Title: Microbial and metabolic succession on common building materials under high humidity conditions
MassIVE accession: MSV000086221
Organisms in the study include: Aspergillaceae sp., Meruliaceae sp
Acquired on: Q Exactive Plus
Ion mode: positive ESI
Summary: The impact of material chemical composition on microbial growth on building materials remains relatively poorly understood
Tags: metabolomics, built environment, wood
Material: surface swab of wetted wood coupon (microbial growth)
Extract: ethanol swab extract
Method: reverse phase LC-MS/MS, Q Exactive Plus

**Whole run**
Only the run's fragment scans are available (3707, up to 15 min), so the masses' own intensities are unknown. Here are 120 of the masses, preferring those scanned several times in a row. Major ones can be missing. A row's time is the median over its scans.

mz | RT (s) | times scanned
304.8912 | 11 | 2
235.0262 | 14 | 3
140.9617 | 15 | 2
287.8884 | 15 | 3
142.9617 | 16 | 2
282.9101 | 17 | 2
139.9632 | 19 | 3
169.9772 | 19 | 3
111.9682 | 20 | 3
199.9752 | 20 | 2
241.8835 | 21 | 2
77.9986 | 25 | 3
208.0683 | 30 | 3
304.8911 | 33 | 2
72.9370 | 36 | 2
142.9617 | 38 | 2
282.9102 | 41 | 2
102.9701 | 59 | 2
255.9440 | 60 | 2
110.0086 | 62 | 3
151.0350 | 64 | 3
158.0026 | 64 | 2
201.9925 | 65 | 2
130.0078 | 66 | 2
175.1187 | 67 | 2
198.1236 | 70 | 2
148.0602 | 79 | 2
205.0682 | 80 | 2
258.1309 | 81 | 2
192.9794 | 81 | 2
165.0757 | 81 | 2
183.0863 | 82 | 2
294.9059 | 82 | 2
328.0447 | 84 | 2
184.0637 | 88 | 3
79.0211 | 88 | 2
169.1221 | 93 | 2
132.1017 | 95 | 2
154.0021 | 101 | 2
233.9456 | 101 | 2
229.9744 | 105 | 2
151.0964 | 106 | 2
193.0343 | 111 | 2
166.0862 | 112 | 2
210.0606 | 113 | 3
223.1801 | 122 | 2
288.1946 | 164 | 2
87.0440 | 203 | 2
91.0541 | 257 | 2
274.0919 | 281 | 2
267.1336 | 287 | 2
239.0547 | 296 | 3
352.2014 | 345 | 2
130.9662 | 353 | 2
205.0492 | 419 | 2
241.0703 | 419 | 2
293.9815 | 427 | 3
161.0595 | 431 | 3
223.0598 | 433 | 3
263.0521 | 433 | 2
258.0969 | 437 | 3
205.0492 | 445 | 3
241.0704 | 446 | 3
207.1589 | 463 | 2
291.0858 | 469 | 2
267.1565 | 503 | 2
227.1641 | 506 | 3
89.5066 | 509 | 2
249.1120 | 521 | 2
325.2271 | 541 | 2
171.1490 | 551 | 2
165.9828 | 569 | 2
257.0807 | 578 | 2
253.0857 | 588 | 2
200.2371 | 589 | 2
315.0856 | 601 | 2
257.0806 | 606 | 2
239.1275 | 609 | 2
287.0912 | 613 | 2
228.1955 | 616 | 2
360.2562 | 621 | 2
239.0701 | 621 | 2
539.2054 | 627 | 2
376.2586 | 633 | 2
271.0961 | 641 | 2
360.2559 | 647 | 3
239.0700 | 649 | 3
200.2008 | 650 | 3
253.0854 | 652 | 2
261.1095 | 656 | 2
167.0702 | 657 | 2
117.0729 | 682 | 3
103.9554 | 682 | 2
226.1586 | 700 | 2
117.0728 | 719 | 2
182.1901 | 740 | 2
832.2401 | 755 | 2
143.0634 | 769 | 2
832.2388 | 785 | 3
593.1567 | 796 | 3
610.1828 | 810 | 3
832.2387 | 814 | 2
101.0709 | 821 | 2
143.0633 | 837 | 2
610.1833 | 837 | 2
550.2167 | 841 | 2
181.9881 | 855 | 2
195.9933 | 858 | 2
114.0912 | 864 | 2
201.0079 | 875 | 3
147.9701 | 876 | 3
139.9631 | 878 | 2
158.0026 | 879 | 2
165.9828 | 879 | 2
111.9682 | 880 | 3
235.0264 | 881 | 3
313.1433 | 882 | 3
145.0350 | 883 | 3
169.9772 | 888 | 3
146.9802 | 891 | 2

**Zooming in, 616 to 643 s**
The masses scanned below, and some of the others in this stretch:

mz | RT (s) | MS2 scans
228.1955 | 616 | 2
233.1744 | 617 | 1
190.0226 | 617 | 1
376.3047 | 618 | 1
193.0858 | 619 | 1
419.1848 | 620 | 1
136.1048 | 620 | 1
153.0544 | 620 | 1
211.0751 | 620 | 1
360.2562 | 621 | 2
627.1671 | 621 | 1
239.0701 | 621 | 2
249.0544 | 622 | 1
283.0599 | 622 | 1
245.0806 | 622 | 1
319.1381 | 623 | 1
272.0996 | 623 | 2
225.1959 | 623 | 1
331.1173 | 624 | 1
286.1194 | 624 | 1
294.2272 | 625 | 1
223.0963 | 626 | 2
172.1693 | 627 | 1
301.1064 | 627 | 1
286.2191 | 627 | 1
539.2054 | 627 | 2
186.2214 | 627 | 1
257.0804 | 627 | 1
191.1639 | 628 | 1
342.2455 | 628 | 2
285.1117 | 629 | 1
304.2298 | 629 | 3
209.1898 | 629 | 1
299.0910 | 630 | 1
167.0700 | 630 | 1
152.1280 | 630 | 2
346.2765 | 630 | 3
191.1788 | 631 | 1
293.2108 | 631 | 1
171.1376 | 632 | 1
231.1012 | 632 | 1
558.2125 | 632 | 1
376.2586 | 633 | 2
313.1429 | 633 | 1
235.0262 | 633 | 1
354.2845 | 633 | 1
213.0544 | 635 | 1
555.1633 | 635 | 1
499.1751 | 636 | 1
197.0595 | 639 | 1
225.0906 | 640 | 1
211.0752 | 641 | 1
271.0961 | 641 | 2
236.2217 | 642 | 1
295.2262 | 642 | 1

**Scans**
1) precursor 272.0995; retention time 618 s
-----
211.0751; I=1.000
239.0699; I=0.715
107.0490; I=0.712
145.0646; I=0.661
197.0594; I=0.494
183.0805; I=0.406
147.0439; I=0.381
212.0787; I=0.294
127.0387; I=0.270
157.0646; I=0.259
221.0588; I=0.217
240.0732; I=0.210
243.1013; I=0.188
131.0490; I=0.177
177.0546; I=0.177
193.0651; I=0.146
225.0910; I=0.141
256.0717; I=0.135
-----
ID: Reads as calcium adduct ion (CaC11H22NO2S+). Confidence 0.57.

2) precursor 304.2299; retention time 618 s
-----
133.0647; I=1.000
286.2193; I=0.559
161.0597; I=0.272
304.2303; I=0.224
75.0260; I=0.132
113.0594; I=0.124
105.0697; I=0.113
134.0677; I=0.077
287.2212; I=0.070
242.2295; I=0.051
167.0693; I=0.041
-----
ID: Neutral losses: H2O to 286.2193. Ranked ion formulas (unconfirmed): C16H34NO2S+, score 0.44. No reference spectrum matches.

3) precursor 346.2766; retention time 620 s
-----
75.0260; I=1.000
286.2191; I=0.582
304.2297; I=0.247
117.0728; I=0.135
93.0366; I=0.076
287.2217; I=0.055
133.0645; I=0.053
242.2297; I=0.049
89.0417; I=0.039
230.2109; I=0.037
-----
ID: Neutral losses: C3H6 to 304.2297. Ranked ion formulas (unconfirmed): C19H40NO2S+, score 0.46. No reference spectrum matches.

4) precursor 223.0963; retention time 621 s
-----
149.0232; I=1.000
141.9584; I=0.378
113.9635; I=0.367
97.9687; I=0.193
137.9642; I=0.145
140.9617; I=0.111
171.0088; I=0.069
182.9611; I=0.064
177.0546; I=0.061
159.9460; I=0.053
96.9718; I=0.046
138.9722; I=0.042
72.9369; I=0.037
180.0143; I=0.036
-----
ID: [M+H]+ of C12H14O4; best candidate, uncertain: Diethyl phthalate, CCOC(=O)c1ccccc1C(=O)OCC. Much of the strong signal is not assigned to this ion.

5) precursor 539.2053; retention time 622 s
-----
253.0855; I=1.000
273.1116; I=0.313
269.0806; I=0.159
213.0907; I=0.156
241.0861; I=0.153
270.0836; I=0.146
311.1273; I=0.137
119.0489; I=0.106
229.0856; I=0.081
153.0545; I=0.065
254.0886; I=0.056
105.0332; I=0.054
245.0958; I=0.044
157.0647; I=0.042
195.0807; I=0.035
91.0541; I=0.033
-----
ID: Likely formula C33H30O7 ([M+H]+, ion C33H31O7+). Confidence 0.83.
Peak formulas, by exact mass:
- 105.0332: C7H5O+
- 119.0489: C8H7O+
- 153.0545: C8H9O3+
- 157.0647: C11H9O+
- 213.0907: C14H13O2+
- 229.0856: C14H13O3+
- 241.0861: C15H13O3+
- 245.0958: C18H13O+
- 253.0855: C16H13O3+
- 269.0806: C16H13O4+
- 273.1116: C16H17O4+
- 311.1273: C19H19O4+

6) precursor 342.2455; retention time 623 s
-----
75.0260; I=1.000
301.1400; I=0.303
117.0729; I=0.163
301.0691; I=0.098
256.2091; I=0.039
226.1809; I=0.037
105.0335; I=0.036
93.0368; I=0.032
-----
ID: Tentative composition C19H36NO2S+. This scan alone may not settle the call. Confidence 0.81.
Peak formulas, by exact mass:
- 75.0260: C3H7S+
- 117.0729: C6H13S+

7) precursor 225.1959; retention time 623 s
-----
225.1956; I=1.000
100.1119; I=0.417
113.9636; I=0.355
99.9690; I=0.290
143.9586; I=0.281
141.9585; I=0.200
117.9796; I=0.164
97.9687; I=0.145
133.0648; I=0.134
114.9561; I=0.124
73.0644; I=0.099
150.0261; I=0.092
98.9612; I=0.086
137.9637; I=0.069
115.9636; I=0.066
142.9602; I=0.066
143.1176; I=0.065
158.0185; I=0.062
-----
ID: [M+H]+ of C13H24N2O; best candidate, uncertain: Dicyclohexylurea, O=C(NC1CCCCC1)NC1CCCCC1. Much of the strong signal is not assigned to this ion.

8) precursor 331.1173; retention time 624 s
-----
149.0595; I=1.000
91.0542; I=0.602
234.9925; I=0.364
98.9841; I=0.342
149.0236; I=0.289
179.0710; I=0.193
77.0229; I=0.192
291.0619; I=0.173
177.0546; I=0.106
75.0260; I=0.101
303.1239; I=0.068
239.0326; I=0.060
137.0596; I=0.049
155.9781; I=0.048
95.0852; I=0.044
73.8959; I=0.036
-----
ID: Likely formula C18H18O6 ([M+H]+, ion C18H19O6+). Confidence 0.87.
Peak formulas, by exact mass:
- 77.0229: C2H5O3+
- 91.0542: C7H7+
- 95.0852: C7H11+
- 137.0596: C8H9O2+
- 149.0236: C8H5O3+
- 149.0595: C9H9O2+
- 177.0546: C10H9O3+
- 179.0710: C10H11O3+

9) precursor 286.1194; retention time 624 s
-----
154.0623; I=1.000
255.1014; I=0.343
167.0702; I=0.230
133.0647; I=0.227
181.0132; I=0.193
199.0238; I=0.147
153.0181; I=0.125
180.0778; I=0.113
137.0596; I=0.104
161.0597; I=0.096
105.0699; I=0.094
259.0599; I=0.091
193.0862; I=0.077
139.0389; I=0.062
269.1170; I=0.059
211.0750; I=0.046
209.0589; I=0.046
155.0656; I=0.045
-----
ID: By mass alone: 167.0702 C9H11O3+, 139.0389 C7H7O3+, 105.0699 C8H9+. Ranked ion formulas (unconfirmed): C13H21NO4P+, score 0.23. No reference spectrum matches.

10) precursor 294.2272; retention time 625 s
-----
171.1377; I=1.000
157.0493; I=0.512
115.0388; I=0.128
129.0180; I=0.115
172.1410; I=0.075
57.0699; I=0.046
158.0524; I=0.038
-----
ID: No formula scored well. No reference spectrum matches.

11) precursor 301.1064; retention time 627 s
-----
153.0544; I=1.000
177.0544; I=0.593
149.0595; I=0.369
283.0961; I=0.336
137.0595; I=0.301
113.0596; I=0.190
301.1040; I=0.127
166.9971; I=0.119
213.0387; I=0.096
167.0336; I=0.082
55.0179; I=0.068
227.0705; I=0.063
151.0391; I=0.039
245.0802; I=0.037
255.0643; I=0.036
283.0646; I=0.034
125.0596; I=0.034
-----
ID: Likely formula C17H16O5 ([M+H]+, ion C17H17O5+). Confidence 0.96.
Possible structures for C17H16O5 [M+H]+ (probability):
- Variabilin, COc1ccc2c(c1)OCC1(O)c3ccc(OC)cc3OC21, p=0.19
- not listed, p=0.81
Peak formulas, by exact mass:
- 55.0179: C3H3O+
- 113.0596: C6H9O2+
- 137.0595: C8H9O2+
- 149.0595: C9H9O2+
- 153.0544: C8H9O3+
- 167.0336: C8H7O4+
- 177.0544: C10H9O3+
- 227.0705: C14H11O3+
- 283.0961: C17H15O4+
- 301.1040: precursor

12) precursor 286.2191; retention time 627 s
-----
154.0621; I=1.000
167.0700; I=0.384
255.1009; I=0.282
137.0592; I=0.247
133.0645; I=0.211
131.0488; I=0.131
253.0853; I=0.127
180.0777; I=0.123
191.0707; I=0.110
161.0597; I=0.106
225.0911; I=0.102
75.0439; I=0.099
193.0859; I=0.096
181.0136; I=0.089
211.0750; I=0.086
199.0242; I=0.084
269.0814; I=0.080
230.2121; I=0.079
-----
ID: By mass alone: 75.0439 C3H7O2+. No formula scored well. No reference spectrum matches.

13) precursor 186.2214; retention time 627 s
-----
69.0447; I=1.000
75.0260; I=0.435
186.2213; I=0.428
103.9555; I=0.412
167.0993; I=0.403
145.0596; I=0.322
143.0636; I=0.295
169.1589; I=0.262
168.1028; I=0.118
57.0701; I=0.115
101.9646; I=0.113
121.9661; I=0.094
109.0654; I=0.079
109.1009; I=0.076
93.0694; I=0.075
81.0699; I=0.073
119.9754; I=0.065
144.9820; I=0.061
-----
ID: Tentative composition C12H28N+. This scan alone may not settle the call. Much of the strong signal is not assigned to this ion.

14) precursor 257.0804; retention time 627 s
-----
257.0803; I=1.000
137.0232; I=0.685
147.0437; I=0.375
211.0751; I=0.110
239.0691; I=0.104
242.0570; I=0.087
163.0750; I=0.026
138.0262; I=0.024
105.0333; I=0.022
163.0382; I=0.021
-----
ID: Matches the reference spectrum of isoliquiritigenin. Formula C15H12O4, ion [M+H]+, structure Oc1cc(O)ccc1C(=O)C=Cc1ccc(O)cc1. Belongs to Phenylpropanoids and polyketides / Linear 1,3-diarylpropanoids.
Peak formulas, by exact mass:
- 137.0232: C7H5O3+
- 147.0437: C9H7O2+ coumaroyl acylium
- 163.0382: C9H7O3+
- 211.0751: C14H11O2+
- 239.0691: C15H11O3+
- 242.0570: C14H10O4+•
- 257.0803: precursor

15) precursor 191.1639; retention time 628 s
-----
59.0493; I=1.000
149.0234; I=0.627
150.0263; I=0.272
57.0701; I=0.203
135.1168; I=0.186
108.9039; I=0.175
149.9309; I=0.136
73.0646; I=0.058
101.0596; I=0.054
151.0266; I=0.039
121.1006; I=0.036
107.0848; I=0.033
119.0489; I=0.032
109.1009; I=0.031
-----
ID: Likely formula C10H22O3 ([M+H]+, ion C10H23O3+).

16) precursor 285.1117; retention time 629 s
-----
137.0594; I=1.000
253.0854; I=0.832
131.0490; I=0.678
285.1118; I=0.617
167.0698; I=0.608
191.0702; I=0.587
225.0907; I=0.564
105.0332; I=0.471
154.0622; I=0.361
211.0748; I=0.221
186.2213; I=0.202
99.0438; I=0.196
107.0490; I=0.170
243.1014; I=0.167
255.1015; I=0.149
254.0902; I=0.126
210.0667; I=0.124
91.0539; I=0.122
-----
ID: Ion formula C17H17O4+; adduct and structure open. Confidence 0.99.
Possible structures for C17H16O4 [M+H]+ (probability):
- COc1cc2c(c(C)c1O)C1COc3ccccc3C1O2, p=0.11
- not listed, p=0.89
Peak formulas, by exact mass:
- 91.0539: C7H7+
- 99.0438: C5H7O2+
- 105.0332: C7H5O+
- 107.0490: C7H7O+
- 131.0490: C9H7O+
- 137.0594: C8H9O2+
- 154.0622: C8H10O3+•
- 167.0698: C9H11O3+
- 191.0702: C11H11O3+
- 210.0667: C14H10O2+•
- 211.0748: C14H11O2+
- 225.0907: C15H13O2+
- 243.1014: C15H15O3+
- 253.0854: C16H13O3+
- 255.1015: C16H15O3+
- 285.1118: precursor

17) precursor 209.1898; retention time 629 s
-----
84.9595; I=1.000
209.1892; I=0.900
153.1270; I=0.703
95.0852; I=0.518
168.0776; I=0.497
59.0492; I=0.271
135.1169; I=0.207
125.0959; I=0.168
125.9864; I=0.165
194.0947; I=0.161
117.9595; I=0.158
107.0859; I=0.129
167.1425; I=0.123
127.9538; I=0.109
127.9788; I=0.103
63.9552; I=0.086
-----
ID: Likely formula C14H24O ([M+H]+, ion C14H25O+).

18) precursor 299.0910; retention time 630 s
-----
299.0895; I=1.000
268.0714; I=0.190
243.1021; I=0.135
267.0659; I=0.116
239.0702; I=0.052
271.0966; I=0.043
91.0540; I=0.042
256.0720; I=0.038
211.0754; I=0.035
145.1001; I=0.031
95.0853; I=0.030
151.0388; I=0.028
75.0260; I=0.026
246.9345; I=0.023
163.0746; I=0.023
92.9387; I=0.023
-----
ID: Ion formula C17H15O5+; adduct and structure open.

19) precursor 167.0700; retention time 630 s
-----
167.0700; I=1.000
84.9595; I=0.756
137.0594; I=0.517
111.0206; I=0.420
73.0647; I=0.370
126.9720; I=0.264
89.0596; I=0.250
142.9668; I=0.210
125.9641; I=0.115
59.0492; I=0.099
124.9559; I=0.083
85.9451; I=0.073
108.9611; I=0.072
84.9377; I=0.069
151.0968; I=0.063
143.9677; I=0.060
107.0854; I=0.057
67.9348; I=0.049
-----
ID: Likely formula C9H10O3 ([M+H]+, ion C9H11O3+).

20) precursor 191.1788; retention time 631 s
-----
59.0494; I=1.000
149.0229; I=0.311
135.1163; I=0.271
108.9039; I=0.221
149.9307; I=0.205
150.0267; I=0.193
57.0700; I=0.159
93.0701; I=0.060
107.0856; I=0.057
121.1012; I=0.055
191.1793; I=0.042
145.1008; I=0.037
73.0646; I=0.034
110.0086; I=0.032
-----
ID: Tentative composition C14H23+. This scan alone may not settle the call. Much of the strong signal is not assigned to this ion.

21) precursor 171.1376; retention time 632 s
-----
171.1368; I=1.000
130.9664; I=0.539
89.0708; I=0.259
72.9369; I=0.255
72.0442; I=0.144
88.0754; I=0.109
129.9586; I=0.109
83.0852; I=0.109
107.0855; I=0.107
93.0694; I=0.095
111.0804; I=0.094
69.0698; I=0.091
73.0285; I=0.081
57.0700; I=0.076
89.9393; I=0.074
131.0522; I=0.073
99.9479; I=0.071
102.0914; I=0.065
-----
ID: Likely formula C10H18O2 ([M+H]+, ion C10H19O2+).

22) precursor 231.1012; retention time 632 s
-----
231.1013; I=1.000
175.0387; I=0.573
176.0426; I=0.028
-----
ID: Likely formula C14H14O3 ([M+H]+, ion C14H15O3+). Confidence 0.77.
Possible structures for C14H14O3 [M+H]+ (probability):
- Demethylsuberosin, CC(C)=CCc1cc2ccc(=O)oc2cc1O, p=0.14
- not listed, p=0.86
Peak formulas, by exact mass:
- 175.0387: C10H7O3+
- 231.1013: precursor

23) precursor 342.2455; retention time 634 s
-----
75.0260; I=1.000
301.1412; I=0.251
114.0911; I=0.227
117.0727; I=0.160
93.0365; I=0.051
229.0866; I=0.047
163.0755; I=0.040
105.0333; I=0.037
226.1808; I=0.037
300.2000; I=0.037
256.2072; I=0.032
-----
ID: Tentative composition C19H36NO2S+. This scan alone may not settle the call. Confidence 0.78.
Peak formulas, by exact mass:
- 75.0260: C3H7S+
- 93.0365: C3H9OS+
- 114.0911: C6H12NO+
- 117.0727: C6H13S+

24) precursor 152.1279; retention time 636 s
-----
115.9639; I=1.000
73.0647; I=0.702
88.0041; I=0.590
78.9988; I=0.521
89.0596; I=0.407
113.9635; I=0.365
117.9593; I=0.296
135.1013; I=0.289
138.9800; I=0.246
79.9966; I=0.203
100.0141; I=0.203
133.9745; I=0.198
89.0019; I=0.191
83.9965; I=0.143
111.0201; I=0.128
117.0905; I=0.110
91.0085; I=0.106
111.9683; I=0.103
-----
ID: Ion formula C6H18NO3+; adduct and structure open. Much of the strong signal is not assigned to this ion.

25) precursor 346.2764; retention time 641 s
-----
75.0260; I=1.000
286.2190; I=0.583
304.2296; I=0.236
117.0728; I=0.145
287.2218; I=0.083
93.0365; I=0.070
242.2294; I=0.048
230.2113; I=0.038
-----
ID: Neutral losses: C3H6 to 304.2296. Ranked ion formulas (unconfirmed): C19H40NO2S+, score 0.75. Top candidate: [M+H]+ of C19H39NO2S. Under C19H40NO2S+: assigned product ions: 304.2296 C16H34NO2S+, 286.2190 C16H32NOS+, 117.0728 C6H13S+, 93.0365 C3H9OS+, 75.0260 C3H7S+. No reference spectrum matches.

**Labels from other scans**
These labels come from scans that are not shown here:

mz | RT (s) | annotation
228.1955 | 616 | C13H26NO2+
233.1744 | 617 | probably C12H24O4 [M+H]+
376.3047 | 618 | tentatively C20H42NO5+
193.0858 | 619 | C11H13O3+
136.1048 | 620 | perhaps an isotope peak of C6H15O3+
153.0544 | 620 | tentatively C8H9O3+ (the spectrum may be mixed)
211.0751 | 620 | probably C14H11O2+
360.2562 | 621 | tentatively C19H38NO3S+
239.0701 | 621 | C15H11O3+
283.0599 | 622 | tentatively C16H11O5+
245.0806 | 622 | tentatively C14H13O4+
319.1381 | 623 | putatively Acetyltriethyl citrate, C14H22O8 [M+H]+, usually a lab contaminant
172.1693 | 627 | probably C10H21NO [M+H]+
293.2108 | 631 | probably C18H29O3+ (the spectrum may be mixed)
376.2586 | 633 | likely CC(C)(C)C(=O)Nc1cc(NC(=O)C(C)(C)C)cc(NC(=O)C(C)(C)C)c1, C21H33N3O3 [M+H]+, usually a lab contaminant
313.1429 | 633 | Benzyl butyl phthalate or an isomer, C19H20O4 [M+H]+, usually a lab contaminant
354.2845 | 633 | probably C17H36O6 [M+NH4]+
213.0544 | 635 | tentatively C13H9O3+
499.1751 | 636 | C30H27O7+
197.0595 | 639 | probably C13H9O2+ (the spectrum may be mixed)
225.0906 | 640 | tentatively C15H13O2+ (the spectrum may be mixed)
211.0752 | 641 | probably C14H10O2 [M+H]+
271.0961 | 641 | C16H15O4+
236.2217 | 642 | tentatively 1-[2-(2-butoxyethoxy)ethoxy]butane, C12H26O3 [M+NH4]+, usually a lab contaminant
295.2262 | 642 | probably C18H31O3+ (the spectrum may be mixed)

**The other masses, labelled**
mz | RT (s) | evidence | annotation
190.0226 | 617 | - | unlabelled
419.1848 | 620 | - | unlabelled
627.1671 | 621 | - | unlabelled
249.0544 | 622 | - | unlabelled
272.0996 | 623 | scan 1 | probably a calcium adduct ion
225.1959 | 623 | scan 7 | tentatively Dicyclohexylurea, C13H24N2O [M+H]+ (the spectrum may be mixed), usually a lab contaminant
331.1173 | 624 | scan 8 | probably C18H18O6 [M+H]+
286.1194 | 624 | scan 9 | unlabelled
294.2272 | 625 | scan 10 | unlabelled
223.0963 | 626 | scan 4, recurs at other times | tentatively Diethyl phthalate, C12H14O4 [M+H]+ (the spectrum may be mixed), usually a lab contaminant (perhaps background, or a peak's tail)
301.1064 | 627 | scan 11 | probably C17H16O5 [M+H]+
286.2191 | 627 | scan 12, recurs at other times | unlabelled (perhaps background, or a peak's tail)
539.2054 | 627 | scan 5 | probably C33H30O7 [M+H]+
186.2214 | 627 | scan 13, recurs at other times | tentatively C12H28N+ (the spectrum may be mixed) (perhaps background, or a peak's tail)
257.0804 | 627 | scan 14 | putatively isoliquiritigenin, C15H12O4 [M+H]+
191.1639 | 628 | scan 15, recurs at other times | probably C10H22O3 [M+H]+ (perhaps background, or a peak's tail)
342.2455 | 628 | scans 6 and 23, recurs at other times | tentatively C19H36NO2S+ (perhaps background, or a peak's tail)
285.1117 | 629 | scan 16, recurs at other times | C17H17O4+ (perhaps background, or a peak's tail)
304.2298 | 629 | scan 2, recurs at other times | unlabelled (perhaps background, or a peak's tail)
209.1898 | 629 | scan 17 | probably C14H24O [M+H]+
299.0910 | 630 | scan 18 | probably C17H15O5+
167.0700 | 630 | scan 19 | probably C9H10O3 [M+H]+
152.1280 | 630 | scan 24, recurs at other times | probably C6H18NO3+ (the spectrum may be mixed) (perhaps background, or a peak's tail)
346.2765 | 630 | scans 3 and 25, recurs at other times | unlabelled (perhaps background, or a peak's tail)
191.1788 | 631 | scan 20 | tentatively C14H23+ (the spectrum may be mixed)
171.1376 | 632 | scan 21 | probably C10H18O2 [M+H]+
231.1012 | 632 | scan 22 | probably C14H14O3 [M+H]+
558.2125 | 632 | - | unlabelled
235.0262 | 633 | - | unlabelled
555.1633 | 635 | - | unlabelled